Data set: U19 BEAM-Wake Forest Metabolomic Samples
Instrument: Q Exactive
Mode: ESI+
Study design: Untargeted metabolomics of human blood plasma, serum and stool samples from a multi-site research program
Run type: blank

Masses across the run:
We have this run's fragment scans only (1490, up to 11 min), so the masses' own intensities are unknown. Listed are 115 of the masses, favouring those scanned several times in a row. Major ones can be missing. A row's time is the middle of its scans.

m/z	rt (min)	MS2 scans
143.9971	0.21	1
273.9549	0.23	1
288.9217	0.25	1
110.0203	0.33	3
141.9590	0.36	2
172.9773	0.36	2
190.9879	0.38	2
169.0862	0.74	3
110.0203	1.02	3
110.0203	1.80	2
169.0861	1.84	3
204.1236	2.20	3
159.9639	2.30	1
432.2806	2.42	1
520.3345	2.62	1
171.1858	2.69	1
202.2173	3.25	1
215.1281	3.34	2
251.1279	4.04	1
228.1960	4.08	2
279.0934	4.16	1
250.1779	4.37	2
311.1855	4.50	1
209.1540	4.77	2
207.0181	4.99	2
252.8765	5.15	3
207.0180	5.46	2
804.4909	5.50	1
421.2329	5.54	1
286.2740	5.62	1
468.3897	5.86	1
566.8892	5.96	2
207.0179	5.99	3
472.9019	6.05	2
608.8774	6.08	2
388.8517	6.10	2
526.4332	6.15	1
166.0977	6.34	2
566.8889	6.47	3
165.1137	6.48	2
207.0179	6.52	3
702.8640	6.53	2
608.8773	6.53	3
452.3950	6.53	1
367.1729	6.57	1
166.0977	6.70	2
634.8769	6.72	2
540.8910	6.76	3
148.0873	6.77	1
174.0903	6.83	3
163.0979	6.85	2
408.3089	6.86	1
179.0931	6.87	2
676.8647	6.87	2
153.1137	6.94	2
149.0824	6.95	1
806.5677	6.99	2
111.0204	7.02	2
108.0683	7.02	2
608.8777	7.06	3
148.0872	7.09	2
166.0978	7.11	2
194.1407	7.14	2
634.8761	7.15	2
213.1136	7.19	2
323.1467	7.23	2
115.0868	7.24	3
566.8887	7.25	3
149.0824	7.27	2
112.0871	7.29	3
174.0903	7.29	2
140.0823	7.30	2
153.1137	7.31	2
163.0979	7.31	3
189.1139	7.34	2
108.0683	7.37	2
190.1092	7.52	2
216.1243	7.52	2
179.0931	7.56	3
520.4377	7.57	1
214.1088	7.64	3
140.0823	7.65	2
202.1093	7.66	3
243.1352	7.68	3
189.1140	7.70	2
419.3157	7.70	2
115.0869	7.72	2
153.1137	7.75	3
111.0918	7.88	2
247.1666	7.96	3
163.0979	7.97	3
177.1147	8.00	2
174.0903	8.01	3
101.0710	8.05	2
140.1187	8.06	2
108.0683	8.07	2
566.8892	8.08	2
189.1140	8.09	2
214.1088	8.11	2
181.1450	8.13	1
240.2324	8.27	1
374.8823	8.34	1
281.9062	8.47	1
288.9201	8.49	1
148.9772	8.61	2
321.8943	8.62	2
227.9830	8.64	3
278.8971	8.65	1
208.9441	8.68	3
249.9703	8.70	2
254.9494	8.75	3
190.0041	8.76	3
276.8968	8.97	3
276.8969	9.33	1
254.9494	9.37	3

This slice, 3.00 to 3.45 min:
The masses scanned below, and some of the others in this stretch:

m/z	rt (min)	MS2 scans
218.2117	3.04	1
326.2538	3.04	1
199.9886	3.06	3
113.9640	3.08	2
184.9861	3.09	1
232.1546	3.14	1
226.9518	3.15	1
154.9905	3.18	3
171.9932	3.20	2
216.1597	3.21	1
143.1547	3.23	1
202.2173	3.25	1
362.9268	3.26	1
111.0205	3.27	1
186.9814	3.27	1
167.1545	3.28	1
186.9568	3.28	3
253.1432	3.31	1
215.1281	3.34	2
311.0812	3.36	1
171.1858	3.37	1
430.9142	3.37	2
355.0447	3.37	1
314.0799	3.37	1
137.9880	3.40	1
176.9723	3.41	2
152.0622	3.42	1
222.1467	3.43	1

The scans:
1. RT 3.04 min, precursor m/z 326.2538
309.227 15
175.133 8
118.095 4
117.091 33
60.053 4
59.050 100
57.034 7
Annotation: Likely PPG (5), CC(O)COC(C)COC(C)COC(C)COC(C)CO (C15H32O6, [M+NH4]+).
Peaks:
- m/z 57.034 C3H5O+
- m/z 59.050 C3H7O+
- m/z 117.091 C6H13O2+
- m/z 175.133 C9H19O3+
- m/z 309.227 C15H33O6+ (loss of NH3)
Candidates for C15H32O6 [M+NH4]+, with the chance of each:
- PPG (5), CC(O)COC(C)COC(C)COC(C)COC(C)CO, p=0.70
- OCCCOCCCOCCCOCCCOCCCO, p=0.09
- CC(O)COCC(C)OC(C)COCC(C)OC(C)CO, p=0.03
- none of these, p=0.18

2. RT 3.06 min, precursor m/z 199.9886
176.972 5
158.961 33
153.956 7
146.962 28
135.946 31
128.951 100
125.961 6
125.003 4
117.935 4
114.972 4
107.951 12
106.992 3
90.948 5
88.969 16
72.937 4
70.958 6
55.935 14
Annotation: Reads as inorganic or metal-containing ion.

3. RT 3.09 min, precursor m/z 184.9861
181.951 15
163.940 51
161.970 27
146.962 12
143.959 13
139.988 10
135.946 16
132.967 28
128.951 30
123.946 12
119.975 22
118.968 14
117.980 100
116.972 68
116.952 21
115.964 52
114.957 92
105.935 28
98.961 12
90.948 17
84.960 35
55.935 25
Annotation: Reads as inorganic or metal-containing ion.

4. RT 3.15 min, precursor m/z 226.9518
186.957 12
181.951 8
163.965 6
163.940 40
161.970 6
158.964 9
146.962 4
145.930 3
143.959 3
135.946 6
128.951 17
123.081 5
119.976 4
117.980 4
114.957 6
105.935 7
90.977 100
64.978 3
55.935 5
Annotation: Reads as salt cluster ion.

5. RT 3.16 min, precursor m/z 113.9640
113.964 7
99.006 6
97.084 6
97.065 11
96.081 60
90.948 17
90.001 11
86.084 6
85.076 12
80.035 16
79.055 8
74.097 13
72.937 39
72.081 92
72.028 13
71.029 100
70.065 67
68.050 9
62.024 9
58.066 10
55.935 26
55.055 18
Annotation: Probably not a sample metabolite as such: iron adduct ion, FeC2H4NO+. This scan alone may not settle the call.

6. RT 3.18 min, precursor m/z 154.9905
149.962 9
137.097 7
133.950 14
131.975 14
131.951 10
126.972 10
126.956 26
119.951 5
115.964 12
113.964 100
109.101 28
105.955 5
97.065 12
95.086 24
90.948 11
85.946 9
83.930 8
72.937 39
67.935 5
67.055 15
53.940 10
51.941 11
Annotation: Reads as inorganic or metal-containing ion.

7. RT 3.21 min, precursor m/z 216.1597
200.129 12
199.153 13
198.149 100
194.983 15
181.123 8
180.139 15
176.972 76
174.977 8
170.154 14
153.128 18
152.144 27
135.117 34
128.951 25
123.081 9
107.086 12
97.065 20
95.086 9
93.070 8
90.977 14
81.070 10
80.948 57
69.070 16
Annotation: C11H22NO3+; most likely C11H21NO3 as [M+H]+. No structure assigned.
Peaks:
- m/z 69.070 C5H9+
- m/z 81.070 C6H9+
- m/z 93.070 C7H9+
- m/z 95.086 C7H11+
- m/z 97.065 C6H9O+
- m/z 107.086 C8H11+
- m/z 123.081 C8H11O+
- m/z 135.117 C10H15+
- m/z 152.144 C10H18N+ (loss of CH2O2 + H2O)
- m/z 153.128 C10H17O+ (loss of CH5NO2)
- m/z 170.154 C10H20NO+ (loss of CH2O2)
- m/z 180.139 C11H18NO+ (loss of 2 H2O)
- m/z 181.123 C11H17O2+ (loss of H2O + NH3)
- m/z 198.149 C11H20NO2+ (loss of H2O)
- m/z 200.129 C10H18NO3+ (loss of CH4)
Candidates for C11H21NO3 [M+H]+, with the chance of each:
- 11-amino-11-oxoundecanoic acid, NC(=O)CCCCCCCCCC(=O)O (in silico), p=0.17
- none of these, p=0.83

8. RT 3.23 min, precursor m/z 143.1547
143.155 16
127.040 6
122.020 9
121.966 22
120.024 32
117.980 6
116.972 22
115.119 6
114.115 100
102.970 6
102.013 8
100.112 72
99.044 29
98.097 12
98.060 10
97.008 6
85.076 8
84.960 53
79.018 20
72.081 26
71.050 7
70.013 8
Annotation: C8H19N2+; most likely C8H18N2 as [M+H]+. No structure assigned.
Peaks:
- m/z 72.081 C4H10N+ (loss of C4H9N)
- m/z 85.076 C4H9N2+ (loss of C4H10)
- m/z 98.097 C6H12N+ (loss of C2H7N)
- m/z 100.112 C6H14N+ (loss of C2H5N)
- m/z 143.155 precursor

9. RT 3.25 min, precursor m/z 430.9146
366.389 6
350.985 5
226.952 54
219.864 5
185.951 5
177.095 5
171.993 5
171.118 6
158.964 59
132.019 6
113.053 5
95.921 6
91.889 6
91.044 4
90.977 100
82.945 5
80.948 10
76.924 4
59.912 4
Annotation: Reads as salt cluster ion.

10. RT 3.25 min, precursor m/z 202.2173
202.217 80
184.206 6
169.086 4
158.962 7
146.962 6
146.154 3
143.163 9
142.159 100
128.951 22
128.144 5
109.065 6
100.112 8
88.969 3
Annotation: C12H28NO+; most likely C12H27NO as [M+H]+. No structure assigned.
Peaks:
- m/z 100.112 C6H14N+
- m/z 128.144 C8H18N+ (loss of C4H10O)
- m/z 142.159 C9H20N+ (loss of C3H8O)
- m/z 184.206 C12H26N+ (loss of H2O)
- m/z 202.217 precursor
Candidates for C12H27NO [M+H]+, with the chance of each:
- 4-(dibutylamino)butan-2-ol, CCCCN(CCCC)CCC(C)O (in silico), p=0.12
- none of these, p=0.88

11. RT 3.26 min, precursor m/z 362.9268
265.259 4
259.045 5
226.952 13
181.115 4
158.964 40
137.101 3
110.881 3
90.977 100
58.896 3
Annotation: Reads as salt cluster ion.

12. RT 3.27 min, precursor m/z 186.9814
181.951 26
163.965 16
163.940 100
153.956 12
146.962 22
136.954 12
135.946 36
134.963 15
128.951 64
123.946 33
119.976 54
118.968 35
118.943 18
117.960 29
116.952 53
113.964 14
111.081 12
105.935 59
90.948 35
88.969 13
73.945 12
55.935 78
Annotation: Reads as inorganic or metal-containing ion.

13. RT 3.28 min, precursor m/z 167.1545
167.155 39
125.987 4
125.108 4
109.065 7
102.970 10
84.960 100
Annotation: Tentative composition C10H19N2+. The call may need more than this one scan. Some main peaks are unassigned, so the spectrum may be mixed.

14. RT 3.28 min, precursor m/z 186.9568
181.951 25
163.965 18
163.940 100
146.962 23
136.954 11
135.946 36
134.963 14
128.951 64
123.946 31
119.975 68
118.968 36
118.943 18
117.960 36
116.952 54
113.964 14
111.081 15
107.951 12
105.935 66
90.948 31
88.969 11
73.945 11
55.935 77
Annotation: Reads as inorganic or metal-containing ion.

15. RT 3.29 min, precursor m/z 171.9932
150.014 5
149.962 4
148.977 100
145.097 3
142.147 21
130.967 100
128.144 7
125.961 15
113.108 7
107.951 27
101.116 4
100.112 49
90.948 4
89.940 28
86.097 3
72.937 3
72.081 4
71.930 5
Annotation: Reads as inorganic or metal-containing ion.

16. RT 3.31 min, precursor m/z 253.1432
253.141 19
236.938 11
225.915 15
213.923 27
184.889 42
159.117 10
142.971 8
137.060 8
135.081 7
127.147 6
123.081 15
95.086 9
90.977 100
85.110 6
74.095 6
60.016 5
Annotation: Tentative composition C14H21O4+. This scan alone may not settle the call. Some main peaks are unassigned, so the spectrum may be mixed.

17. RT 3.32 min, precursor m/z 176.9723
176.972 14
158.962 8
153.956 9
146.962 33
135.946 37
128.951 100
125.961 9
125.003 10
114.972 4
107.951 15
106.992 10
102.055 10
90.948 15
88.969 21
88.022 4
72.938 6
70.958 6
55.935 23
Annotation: Reads as inorganic or metal-containing ion.

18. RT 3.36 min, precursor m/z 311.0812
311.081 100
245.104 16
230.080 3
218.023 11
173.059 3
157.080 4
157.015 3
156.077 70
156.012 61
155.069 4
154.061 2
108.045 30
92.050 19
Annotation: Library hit: Sulfadimethoxine; C12H14N4O4S; [M+H]+; COc1cc(NS(=O)(=O)c2ccc(N)cc2)nc(OC)n1. The isomer Sulfadoxine (COc1ncnc(NS(=O)(=O)c2ccc(N)cc2)c1OC) fits about as well.
Peaks:
- m/z 92.050 C6H6N+
- m/z 108.045 C6H6NO+
- m/z 154.061 C6H8N3O2+
- m/z 156.012 C6H6NO2S+
- m/z 156.077 C6H10N3O2+
- m/z 218.023 C6H8N3O4S+ (loss of C6H7N)
- m/z 245.104 C12H13N4O2+ (loss of H2O2S)
- m/z 311.081 precursor

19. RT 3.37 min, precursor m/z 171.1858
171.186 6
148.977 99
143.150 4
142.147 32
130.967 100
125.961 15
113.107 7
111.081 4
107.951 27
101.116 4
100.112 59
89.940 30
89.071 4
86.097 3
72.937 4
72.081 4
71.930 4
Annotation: Ion formula C10H23N2+; adduct and structure open. This scan alone may not settle the call. Some main peaks are unassigned, so the spectrum may be mixed.

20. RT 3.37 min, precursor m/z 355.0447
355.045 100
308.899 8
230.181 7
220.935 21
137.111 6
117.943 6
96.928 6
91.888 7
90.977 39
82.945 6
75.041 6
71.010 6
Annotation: Elutes with scan 18, and the two masses fit one molecule, C12H14N4O4S, as [M+H]+ there and [M+2Na-H]+ here. Without that clue: Reads as inorganic or metal-containing ion.

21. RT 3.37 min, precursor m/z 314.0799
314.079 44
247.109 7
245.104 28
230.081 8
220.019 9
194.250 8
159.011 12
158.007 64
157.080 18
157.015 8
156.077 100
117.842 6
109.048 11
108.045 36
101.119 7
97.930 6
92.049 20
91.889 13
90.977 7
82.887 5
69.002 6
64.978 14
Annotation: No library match. No formula scored well.

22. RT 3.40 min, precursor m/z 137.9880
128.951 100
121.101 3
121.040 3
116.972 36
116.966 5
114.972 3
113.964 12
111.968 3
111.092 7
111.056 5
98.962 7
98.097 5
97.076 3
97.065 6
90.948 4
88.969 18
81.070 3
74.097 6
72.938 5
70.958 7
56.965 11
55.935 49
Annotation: Reads as inorganic or metal-containing ion.

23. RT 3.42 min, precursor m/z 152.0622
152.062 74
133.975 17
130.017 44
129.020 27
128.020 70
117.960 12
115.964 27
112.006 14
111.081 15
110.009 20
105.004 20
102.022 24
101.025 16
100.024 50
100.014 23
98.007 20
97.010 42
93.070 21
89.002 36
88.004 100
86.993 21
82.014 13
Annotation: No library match. No formula scored well.

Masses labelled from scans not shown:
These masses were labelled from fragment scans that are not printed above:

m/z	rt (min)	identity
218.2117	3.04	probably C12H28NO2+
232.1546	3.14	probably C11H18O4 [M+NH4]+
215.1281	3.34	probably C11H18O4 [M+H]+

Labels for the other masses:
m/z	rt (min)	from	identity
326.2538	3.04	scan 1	likely PPG (5), C15H32O6 [M+NH4]+, usually a lab contaminant
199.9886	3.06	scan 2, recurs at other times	probably an inorganic or metal-containing ion (perhaps background, or a peak's tail)
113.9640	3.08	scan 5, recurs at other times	probably an iron adduct ion (perhaps background, or a peak's tail)
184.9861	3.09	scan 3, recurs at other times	probably an inorganic or metal-containing ion (perhaps background, or a peak's tail)
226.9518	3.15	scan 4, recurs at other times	probably a salt cluster ion (perhaps background, or a peak's tail)
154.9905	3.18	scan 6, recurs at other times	probably an inorganic or metal-containing ion (perhaps background, or a peak's tail)
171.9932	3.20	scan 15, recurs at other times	probably an inorganic or metal-containing ion (perhaps background, or a peak's tail)
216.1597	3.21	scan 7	probably C11H21NO3 [M+H]+
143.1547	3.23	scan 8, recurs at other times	probably C8H18N2 [M+H]+ (perhaps background, or a peak's tail)
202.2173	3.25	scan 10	probably C12H27NO [M+H]+
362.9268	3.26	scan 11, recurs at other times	probably a salt cluster ion (perhaps background, or a peak's tail)
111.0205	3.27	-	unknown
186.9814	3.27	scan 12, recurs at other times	probably an inorganic or metal-containing ion (perhaps background, or a peak's tail)
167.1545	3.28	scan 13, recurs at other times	tentatively C10H19N2+ (the spectrum may be mixed) (perhaps background, or a peak's tail)
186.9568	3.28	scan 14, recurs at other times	probably an inorganic or metal-containing ion (perhaps background, or a peak's tail)
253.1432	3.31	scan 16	tentatively C14H21O4+ (the spectrum may be mixed)
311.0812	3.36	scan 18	putatively Sulfadimethoxine or an isomer, C12H14N4O4S [M+H]+, often an added standard
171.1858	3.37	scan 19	probably C10H23N2+ (the spectrum may be mixed)
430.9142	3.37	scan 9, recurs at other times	probably a salt cluster ion (perhaps background, or a peak's tail)
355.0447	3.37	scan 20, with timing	probably [M+2Na-H]+ of the molecule that gives 311.0812 (putatively Sulfadimethoxine or an isomer), often an added standard
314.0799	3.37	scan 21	unknown
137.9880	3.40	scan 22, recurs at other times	probably an inorganic or metal-containing ion (perhaps background, or a peak's tail)
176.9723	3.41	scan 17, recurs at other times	probably an inorganic or metal-containing ion (perhaps background, or a peak's tail)
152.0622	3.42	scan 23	unknown
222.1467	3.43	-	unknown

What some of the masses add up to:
- At 3.36 min, 2 masses probably come from one molecule, putatively Sulfadimethoxine or an isomer (C12H14N4O4S), often an added standard: 311.0812 [M+H]+ and 355.0447 [M+2Na-H]+.